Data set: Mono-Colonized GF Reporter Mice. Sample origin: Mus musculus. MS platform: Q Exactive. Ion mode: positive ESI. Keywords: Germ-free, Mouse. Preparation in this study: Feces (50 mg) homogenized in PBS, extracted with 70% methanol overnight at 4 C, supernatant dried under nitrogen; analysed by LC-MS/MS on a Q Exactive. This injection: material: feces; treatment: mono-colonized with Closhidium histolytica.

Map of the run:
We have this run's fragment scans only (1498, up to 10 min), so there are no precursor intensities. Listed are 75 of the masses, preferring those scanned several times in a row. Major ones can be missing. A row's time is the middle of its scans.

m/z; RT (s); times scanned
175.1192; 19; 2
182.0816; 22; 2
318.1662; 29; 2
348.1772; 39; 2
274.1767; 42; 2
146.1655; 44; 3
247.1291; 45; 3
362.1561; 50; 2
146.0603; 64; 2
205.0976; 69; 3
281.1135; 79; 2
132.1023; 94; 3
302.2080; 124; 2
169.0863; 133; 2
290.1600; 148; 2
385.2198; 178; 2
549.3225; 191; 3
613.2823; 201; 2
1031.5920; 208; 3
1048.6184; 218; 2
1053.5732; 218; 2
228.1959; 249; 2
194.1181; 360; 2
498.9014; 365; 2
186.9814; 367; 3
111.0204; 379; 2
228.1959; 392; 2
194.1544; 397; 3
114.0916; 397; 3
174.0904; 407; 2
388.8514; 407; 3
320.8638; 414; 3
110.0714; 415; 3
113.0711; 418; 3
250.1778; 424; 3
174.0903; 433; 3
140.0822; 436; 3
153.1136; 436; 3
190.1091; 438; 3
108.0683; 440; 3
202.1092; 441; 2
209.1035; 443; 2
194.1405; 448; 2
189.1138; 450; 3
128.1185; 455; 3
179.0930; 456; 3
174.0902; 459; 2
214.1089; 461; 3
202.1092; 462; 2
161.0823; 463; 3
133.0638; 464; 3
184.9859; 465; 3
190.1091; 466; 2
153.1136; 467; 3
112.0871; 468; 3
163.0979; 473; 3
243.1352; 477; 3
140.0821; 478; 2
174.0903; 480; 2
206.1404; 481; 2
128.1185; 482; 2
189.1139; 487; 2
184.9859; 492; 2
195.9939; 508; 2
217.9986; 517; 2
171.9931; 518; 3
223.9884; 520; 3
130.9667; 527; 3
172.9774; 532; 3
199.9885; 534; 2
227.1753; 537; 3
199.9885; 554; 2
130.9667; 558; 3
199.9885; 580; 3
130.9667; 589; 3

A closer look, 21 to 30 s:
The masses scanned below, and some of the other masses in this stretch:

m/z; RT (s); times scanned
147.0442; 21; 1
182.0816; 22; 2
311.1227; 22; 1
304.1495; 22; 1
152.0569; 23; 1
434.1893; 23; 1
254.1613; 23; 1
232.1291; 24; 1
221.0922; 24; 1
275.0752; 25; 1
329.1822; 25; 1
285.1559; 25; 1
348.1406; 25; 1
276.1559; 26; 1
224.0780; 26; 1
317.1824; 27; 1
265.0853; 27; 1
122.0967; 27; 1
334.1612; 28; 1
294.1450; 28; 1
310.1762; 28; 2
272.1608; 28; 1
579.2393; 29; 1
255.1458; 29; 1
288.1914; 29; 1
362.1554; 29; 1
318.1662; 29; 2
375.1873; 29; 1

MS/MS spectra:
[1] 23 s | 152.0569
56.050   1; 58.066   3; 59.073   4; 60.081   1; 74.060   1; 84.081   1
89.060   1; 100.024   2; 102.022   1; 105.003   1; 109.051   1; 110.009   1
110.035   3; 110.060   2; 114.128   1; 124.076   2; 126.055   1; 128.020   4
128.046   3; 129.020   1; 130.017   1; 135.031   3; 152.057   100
The ion is C5H6N5O+.

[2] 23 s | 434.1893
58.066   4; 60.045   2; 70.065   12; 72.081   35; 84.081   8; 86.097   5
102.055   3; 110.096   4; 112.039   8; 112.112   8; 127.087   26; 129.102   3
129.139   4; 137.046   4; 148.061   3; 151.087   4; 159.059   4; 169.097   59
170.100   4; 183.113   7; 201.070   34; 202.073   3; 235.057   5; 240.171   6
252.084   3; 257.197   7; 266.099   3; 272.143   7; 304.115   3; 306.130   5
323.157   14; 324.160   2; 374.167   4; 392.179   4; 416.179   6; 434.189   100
Likely formula C17H31N5O4S2 ([M+H]+, ion C17H32N5O4S2+). Likely class: Carboxylic acids and derivatives.
Annotated peaks:
m/z 434.189 C17H32N5O4S2+ (precursor)
m/z 416.179 C17H30N5O3S2+ (loss of H2O)
m/z 392.179 C15H30N5O3S2+ (loss of C2H2O)
m/z 374.167 C15H28N5O2S2+ (loss of C2H4O2)
m/z 323.157 C12H27N4O2S2+
m/z 306.130 C12H24N3O2S2+
m/z 304.115 C12H22N3O2S2+
m/z 272.143 C12H22N3O2S+
m/z 266.099 C9H20N3O2S2+
m/z 257.197 C12H25N4O2+
m/z 240.171 C12H22N3O2+
m/z 235.057 C8H15N2O2S2+
m/z 183.113 C9H15N2O2+
m/z 169.097 C8H13N2O2+
m/z 159.059 C6H11N2OS+
m/z 151.087 C8H11N2O+
m/z 148.061 C5H10NO4+
m/z 129.139 C7H17N2+
m/z 129.102 C6H13N2O+
m/z 127.087 C6H11N2O+
m/z 112.112 C7H14N+
m/z 112.039 C5H6NO2+
m/z 110.096 C7H12N+
m/z 102.055 C4H8NO2+
m/z 86.097 C5H12N+
m/z 84.081 C5H10N+
m/z 72.081 C4H10N+
m/z 70.065 C4H8N+
m/z 60.045 C2H6NO+
m/z 58.066 C3H8N+

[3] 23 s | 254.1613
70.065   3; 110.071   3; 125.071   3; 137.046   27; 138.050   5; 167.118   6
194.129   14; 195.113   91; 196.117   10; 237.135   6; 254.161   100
Tentatively Verpacamide A, NC(N)=NCCCC1NC(=O)C2CCCN2C1=O or a related isomer (C11H19N5O2, [M+H]+). Likely class: Carboxylic acids and derivatives.
Annotated peaks:
m/z 254.161 C11H20N5O2+ (precursor)
m/z 237.135 C11H17N4O2+ (loss of NH3)
m/z 195.113 C10H15N2O2+ (loss of CH5N3)
m/z 194.129 C10H16N3O+ (loss of CH4N2O)
m/z 167.118 C9H15N2O+ (loss of C2H5N3O)
m/z 137.046 C5H5N4O+

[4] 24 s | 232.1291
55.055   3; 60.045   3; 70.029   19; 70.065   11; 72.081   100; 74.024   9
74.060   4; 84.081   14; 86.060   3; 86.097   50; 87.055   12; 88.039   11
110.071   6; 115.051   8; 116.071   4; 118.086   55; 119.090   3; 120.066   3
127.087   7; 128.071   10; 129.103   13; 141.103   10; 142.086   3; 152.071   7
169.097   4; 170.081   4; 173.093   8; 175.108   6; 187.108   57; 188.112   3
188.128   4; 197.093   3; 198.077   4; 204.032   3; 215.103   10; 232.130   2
Likely formula C9H17N3O4 ([M+H]+, ion C9H18N3O4+). Likely class: Carboxylic acids and derivatives.
Annotated peaks:
m/z 232.130 C9H18N3O4+ (precursor)
m/z 215.103 C9H15N2O4+ (loss of NH3)
m/z 187.108 C8H15N2O3+ (loss of CH3NO)
m/z 175.108 C7H15N2O3+ (loss of C2H3NO)
m/z 173.093 C7H13N2O3+ (loss of C2H5NO)
m/z 170.081 C8H12NO3+ (loss of CH6N2O)
m/z 152.071 C8H10NO2+
m/z 141.103 C7H13N2O+ (loss of C2H5NO3)
m/z 129.103 C6H13N2O+
m/z 128.071 C6H10NO2+
m/z 127.087 C6H11N2O+
m/z 118.086 C5H12NO2+
m/z 115.051 C4H7N2O2+
m/z 110.071 C5H8N3+
m/z 88.039 C3H6NO2+
m/z 87.055 C3H7N2O+
m/z 86.097 C5H12N+
m/z 84.081 C5H10N+
m/z 74.060 C3H8NO+
m/z 74.024 C2H4NO2+
m/z 72.081 C4H10N+
m/z 70.065 C4H8N+
m/z 70.029 C3H4NO+
Candidates for C9H17N3O4 [M+H]+, with the chance of each:
Asn-Val, CC(C)C(NC(=O)C(N)CC(N)=O)C(=O)O, p=26%
not listed, p=74%

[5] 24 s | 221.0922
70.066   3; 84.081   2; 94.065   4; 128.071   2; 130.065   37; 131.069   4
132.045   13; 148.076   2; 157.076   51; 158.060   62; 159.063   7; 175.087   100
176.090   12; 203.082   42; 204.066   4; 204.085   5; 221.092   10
Likely formula C11H12N2O3 ([M+H]+, ion C11H13N2O3+).
Annotated peaks:
m/z 221.092 C11H13N2O3+ (precursor)
m/z 204.066 C11H10NO3+ (loss of NH3)
m/z 203.082 C11H11N2O2+ (loss of H2O)
m/z 175.087 C10H11N2O+ (loss of CH2O2)
m/z 158.060 C10H8NO+ (loss of CH5NO2)
m/z 157.076 C10H9N2+ (loss of CH2O2 + H2O)
m/z 132.045 C8H6NO+ (loss of C3H7NO2)
m/z 130.065 C9H8N+ (loss of C2H5NO3)
Candidates for C11H12N2O3 [M+H]+, with the chance of each:
Oxindolylalanine, NC(CC1C(=O)Nc2ccccc21)C(=O)O, p=38%
2-amino-3-(3-hydroxyindol-3-yl)propanoic acid, NC(CC1(O)C=Nc2ccccc21)C(=O)O, p=6%
O=CC1CC2(O)c3ccccc3NC2(O)N1, p=4%
not listed, p=52%

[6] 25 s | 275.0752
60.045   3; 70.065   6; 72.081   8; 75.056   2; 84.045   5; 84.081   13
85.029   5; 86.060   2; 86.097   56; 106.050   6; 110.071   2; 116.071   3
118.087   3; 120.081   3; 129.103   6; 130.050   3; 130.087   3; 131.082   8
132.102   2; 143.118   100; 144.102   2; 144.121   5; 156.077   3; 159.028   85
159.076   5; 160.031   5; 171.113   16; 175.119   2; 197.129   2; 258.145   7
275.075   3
The ion is C10H12N4NaO4+.

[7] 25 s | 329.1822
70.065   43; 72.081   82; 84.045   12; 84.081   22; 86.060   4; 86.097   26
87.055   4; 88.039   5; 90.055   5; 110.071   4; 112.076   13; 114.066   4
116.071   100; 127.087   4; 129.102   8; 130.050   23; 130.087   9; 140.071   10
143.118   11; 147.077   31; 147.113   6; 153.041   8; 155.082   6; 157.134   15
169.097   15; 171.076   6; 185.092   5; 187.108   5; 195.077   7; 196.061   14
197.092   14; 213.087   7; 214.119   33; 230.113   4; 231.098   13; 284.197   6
Likely formula C14H24N4O5 ([M+H]+, ion C14H25N4O5+).
Annotated peaks:
m/z 231.098 C9H15N2O5+ (loss of C5H10N2)
m/z 230.113 C9H16N3O4+ (loss of C5H9NO)
m/z 214.119 C9H16N3O3+
m/z 213.087 C9H13N2O4+
m/z 197.092 C9H13N2O3+
m/z 196.061 C9H10NO4+
m/z 195.077 C9H11N2O3+
m/z 187.108 C8H15N2O3+
m/z 185.092 C8H13N2O3+
m/z 171.076 C7H11N2O3+
m/z 169.097 C8H13N2O2+
m/z 157.134 C8H17N2O+
m/z 155.082 C7H11N2O2+
m/z 153.041 C5H5N4O2+
m/z 147.113 C6H15N2O2+
m/z 147.077 C5H11N2O3+
m/z 143.118 C7H15N2O+
m/z 140.071 C7H10NO2+
m/z 130.087 C6H12NO2+
m/z 130.050 C5H8NO3+
m/z 129.102 C6H13N2O+
m/z 127.087 C6H11N2O+
m/z 116.071 C5H10NO2+
m/z 112.076 C6H10NO+
m/z 110.071 C5H8N3+
m/z 90.055 C3H8NO2+
m/z 88.039 C3H6NO2+
m/z 86.097 C5H12N+
m/z 86.060 C4H8NO+
m/z 84.081 C5H10N+
m/z 84.045 C4H6NO+
m/z 72.081 C4H10N+
m/z 70.065 C4H8N+
Candidates for C14H24N4O5 [M+H]+, with the chance of each:
Val-Asn-Pro, CC(C)C(N)C(=O)NC(CC(N)=O)C(=O)N1CCCC1C(=O)O, p=47%
not listed, p=53%

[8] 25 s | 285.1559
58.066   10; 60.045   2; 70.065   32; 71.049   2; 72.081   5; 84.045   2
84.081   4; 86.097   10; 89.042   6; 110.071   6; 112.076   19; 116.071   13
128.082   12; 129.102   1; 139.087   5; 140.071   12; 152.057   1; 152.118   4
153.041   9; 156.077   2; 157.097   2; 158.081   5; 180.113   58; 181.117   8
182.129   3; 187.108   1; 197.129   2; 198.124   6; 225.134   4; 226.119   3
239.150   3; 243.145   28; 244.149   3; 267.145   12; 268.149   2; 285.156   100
Likely formula C12H20N4O4 ([M+H]+, ion C12H21N4O4+). Likely class: Carboxylic acids and derivatives.
Annotated peaks:
m/z 285.156 C12H21N4O4+ (precursor)
m/z 267.145 C12H19N4O3+ (loss of H2O)
m/z 243.145 C10H19N4O3+ (loss of C2H2O)
m/z 239.150 C11H19N4O2+ (loss of CH2O2)
m/z 226.119 C10H16N3O3+ (loss of C2H5NO)
m/z 225.134 C10H17N4O2+ (loss of C2H4O2)
m/z 198.124 C9H16N3O2+ (loss of C3H5NO2)
m/z 182.129 C9H16N3O+
m/z 180.113 C9H14N3O+
m/z 158.081 C7H12NO3+
m/z 153.041 C5H5N4O2+
m/z 152.118 C8H14N3+
m/z 140.071 C7H10NO2+
m/z 139.087 C7H11N2O+
m/z 128.082 C5H10N3O+
m/z 116.071 C5H10NO2+
m/z 112.076 C6H10NO+
m/z 110.071 C5H8N3+
m/z 86.097 C5H12N+
m/z 84.081 C5H10N+
m/z 72.081 C4H10N+
m/z 70.065 C4H8N+
m/z 58.066 C3H8N+

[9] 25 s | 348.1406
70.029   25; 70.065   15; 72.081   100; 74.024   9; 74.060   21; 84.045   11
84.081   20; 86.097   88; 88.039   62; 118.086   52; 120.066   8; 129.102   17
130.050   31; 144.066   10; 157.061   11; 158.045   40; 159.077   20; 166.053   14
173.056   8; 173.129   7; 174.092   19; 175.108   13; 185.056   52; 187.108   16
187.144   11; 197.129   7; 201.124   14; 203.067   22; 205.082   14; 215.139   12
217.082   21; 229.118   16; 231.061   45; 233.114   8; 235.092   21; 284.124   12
Likely formula C13H21N3O8 ([M+H]+, ion C13H22N3O8+).
Annotated peaks:
m/z 284.124 C12H18N3O5+ (loss of CH2O2 + H2O)
m/z 235.092 C8H15N2O6+
m/z 233.114 C9H17N2O5+
m/z 231.061 C8H11N2O6+
m/z 229.118 C10H17N2O4+
m/z 217.082 C8H13N2O5+
m/z 215.139 C10H19N2O3+
m/z 205.082 C7H13N2O5+
m/z 203.067 C7H11N2O5+
m/z 201.124 C9H17N2O3+
m/z 197.129 C10H17N2O2+
m/z 187.144 C9H19N2O2+
m/z 187.108 C8H15N2O3+
m/z 185.056 C7H9N2O4+
m/z 175.108 C7H15N2O3+
m/z 174.092 C11H12NO+
m/z 173.129 C8H17N2O2+
m/z 173.056 C6H9N2O4+
m/z 166.053 C11H6N2+•
m/z 159.077 C6H11N2O3+
m/z 158.045 C6H8NO4+
m/z 157.061 C6H9N2O3+
m/z 144.066 C6H10NO3+
m/z 130.050 C5H8NO3+
m/z 129.102 C6H13N2O+
m/z 120.066 C4H10NO3+
m/z 118.086 C5H12NO2+
m/z 88.039 C3H6NO2+
m/z 86.097 C5H12N+
m/z 84.081 C5H10N+
m/z 84.045 C4H6NO+
m/z 74.060 C3H8NO+
m/z 74.024 C2H4NO2+
m/z 72.081 C4H10N+
m/z 70.065 C4H8N+
m/z 70.029 C3H4NO+
Candidates for C13H21N3O8 [M+H]+, with the chance of each:
Asp-Asp-Val, CC(C)C(NC(=O)C(CC(=O)O)NC(=O)C(N)CC(=O)O)C(=O)O, p=47%
not listed, p=53%

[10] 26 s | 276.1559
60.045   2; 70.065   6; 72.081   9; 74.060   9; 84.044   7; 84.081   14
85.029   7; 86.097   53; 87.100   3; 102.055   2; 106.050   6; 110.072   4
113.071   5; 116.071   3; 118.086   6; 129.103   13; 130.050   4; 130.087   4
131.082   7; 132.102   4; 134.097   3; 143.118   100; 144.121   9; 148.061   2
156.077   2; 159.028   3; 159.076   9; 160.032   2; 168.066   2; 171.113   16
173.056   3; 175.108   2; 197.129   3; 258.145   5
Likely formula C11H21N3O5 ([M+H]+, ion C11H22N3O5+). Likely class: Polypeptides.
Annotated peaks:
m/z 258.145 C11H20N3O4+ (loss of H2O)
m/z 171.113 C8H15N2O2+
m/z 159.076 C6H11N2O3+
m/z 143.118 C7H15N2O+
m/z 132.102 C6H14NO2+
m/z 131.082 C5H11N2O2+
m/z 130.050 C5H8NO3+
m/z 129.103 C6H13N2O+
m/z 118.086 C5H12NO2+
m/z 113.071 C5H9N2O+
m/z 110.072 C5H8N3+
m/z 106.050 C3H8NO3+
m/z 86.097 C5H12N+
m/z 85.029 C4H5O2+
m/z 84.081 C5H10N+
m/z 84.044 C4H6NO+
m/z 74.060 C3H8NO+
m/z 72.081 C4H10N+
m/z 70.065 C4H8N+
Candidates for C11H21N3O5 [M+H]+, with the chance of each:
Gly-Leu-Ser, CC(C)CC(NC(=O)CN)C(=O)NC(CO)C(=O)O, p=15%
not listed, p=85%

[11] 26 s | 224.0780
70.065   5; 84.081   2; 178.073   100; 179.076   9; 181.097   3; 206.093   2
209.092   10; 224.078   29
[M+H]+ of C8H9N5O3; best candidate, uncertain: 2-[(6-oxo-1,7-dihydropurin-2-yl)amino]propanoic acid, CC(Nc1nc2nc[nH]c2c(=O)[nH]1)C(=O)O.
Annotated peaks:
m/z 224.078 C8H10N5O3+ (precursor)
m/z 178.073 C7H8N5O+ (loss of CH2O2)
m/z 70.065 C4H8N+
Candidates for C8H9N5O3 [M+H]+, with the chance of each:
2-[(6-oxo-1,7-dihydropurin-2-yl)amino]propanoic acid, CC(Nc1nc2nc[nH]c2c(=O)[nH]1)C(=O)O, p=57%
not listed, p=43%

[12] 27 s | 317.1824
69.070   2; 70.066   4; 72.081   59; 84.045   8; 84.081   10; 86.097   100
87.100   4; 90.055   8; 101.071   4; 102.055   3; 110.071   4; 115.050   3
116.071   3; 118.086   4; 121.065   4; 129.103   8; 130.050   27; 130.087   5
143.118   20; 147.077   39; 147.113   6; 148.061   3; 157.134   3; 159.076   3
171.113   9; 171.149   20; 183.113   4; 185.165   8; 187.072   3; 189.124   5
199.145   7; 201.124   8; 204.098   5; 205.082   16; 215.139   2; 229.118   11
Likely formula C13H24N4O5 ([M+H]+, ion C13H25N4O5+).
Annotated peaks:
m/z 229.118 C10H17N2O4+ (loss of C3H8N2O)
m/z 205.082 C7H13N2O5+
m/z 204.098 C7H14N3O4+
m/z 201.124 C9H17N2O3+
m/z 199.145 C10H19N2O2+
m/z 189.124 C8H17N2O3+
m/z 185.165 C10H21N2O+
m/z 171.149 C9H19N2O+
m/z 171.113 C8H15N2O2+
m/z 147.113 C6H15N2O2+
m/z 147.077 C5H11N2O3+
m/z 143.118 C7H15N2O+
m/z 130.087 C6H12NO2+
m/z 130.050 C5H8NO3+
m/z 129.103 C6H13N2O+
m/z 121.065 C8H9O+
m/z 90.055 C3H8NO2+
m/z 86.097 C5H12N+
m/z 84.081 C5H10N+
m/z 84.045 C4H6NO+
m/z 72.081 C4H10N+
m/z 70.066 C4H8N+

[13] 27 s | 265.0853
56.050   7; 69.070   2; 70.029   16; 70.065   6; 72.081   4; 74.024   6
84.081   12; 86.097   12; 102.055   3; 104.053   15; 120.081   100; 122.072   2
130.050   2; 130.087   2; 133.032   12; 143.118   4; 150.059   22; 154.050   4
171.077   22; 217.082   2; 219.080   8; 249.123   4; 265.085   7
Likely formula C9H16N2O5S ([M+H]+, ion C9H17N2O5S+).
Annotated peaks:
m/z 265.085 C9H17N2O5S+ (precursor)
m/z 219.080 C8H15N2O3S+ (loss of CH2O2)
m/z 171.077 C7H11N2O3+ (loss of C2H6O2S)
m/z 150.059 C5H12NO2S+
m/z 133.032 C5H9O2S+
m/z 120.081 C8H10N+
m/z 104.053 C4H10NS+
m/z 86.097 C5H12N+
m/z 84.081 C5H10N+
m/z 74.024 C2H4NO2+
m/z 70.065 C4H8N+
m/z 70.029 C3H4NO+
m/z 56.050 C3H6N+
Candidates for C9H16N2O5S [M+H]+, with the chance of each:
CSCCC(NC(=O)CC(N)C(=O)O)C(=O)O, p=38%
Asp-Met, CSCCC(NC(=O)C(N)CC(=O)O)C(=O)O, p=13%
Methionyl-Aspartate, CSCCC(N)C(=O)NC(CC(=O)O)C(=O)O, p=6%
not listed, p=43%

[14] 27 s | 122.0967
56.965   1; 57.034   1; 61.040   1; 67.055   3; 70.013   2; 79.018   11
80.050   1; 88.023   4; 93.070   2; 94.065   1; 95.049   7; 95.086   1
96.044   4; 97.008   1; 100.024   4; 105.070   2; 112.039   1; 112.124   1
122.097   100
The ion is C8H12N+. This scan alone may not settle the call.

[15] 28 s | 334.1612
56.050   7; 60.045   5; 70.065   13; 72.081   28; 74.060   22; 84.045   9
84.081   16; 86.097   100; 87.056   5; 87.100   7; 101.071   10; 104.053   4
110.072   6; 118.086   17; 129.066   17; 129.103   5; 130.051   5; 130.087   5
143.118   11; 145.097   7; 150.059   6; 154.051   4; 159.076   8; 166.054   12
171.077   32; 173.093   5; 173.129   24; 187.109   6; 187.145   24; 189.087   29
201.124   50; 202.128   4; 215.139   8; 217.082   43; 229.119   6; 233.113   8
Likely formula C13H23N3O7 ([M+H]+, ion C13H24N3O7+).
Annotated peaks:
m/z 233.113 C9H17N2O5+
m/z 229.119 C10H17N2O4+
m/z 217.082 C8H13N2O5+
m/z 215.139 C10H19N2O3+
m/z 201.124 C9H17N2O3+
m/z 189.087 C7H13N2O4+
m/z 187.145 C9H19N2O2+
m/z 187.109 C8H15N2O3+
m/z 173.129 C8H17N2O2+
m/z 173.093 C7H13N2O3+
m/z 171.077 C7H11N2O3+
m/z 166.054 C11H6N2+•
m/z 159.076 C6H11N2O3+
m/z 154.051 C7H8NO3+
m/z 145.097 C6H13N2O2+
m/z 143.118 C7H15N2O+
m/z 130.087 C6H12NO2+
m/z 130.051 C5H8NO3+
m/z 129.103 C6H13N2O+
m/z 129.066 C5H9N2O2+
m/z 118.086 C5H12NO2+
m/z 110.072 C5H8N3+
m/z 101.071 C4H9N2O+
m/z 87.056 C3H7N2O+
m/z 86.097 C5H12N+
m/z 84.081 C5H10N+
m/z 84.045 C4H6NO+
m/z 74.060 C3H8NO+
m/z 72.081 C4H10N+
m/z 70.065 C4H8N+
m/z 60.045 C2H6NO+
m/z 56.050 C3H6N+
Candidates for C13H23N3O7 [M+H]+, with the chance of each:
Ser-Glu-Val, CC(C)C(NC(=O)C(CCC(=O)O)NC(=O)C(N)CO)C(=O)O, p=11%
Glu-Val-Ser, CC(C)C(NC(=O)C(N)CCC(=O)O)C(=O)NC(CO)C(=O)O, p=3%
not listed, p=86%

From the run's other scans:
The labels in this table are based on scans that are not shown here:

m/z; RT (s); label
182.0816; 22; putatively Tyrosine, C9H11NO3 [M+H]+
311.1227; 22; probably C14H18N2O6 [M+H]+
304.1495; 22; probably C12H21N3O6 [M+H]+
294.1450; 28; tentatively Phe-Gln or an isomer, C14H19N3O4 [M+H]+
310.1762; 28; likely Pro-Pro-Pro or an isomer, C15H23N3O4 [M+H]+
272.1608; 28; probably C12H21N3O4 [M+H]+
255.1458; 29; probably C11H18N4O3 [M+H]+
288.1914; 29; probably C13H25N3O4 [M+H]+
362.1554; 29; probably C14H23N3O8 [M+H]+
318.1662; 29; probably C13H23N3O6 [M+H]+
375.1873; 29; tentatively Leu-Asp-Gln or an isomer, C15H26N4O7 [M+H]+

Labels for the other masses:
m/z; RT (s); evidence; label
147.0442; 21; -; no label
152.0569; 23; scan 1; probably C5H6N5O+
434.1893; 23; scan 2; probably C17H31N5O4S2 [M+H]+
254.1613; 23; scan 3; tentatively Verpacamide A or an isomer, C11H19N5O2 [M+H]+
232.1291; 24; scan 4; probably C9H17N3O4 [M+H]+
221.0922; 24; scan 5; probably C11H12N2O3 [M+H]+
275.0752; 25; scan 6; probably C10H12N4NaO4+
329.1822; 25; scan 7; probably C14H24N4O5 [M+H]+
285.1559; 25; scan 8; probably C12H20N4O4 [M+H]+
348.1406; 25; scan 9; probably C13H21N3O8 [M+H]+
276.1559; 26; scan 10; probably C11H21N3O5 [M+H]+
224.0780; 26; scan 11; tentatively 2-[(6-oxo-1,7-dihydropurin-2-yl)amino]propanoic acid, C8H9N5O3 [M+H]+
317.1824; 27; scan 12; probably C13H24N4O5 [M+H]+
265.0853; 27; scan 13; probably C9H16N2O5S [M+H]+
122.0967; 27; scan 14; probably C8H12N+
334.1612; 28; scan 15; probably C13H23N3O7 [M+H]+
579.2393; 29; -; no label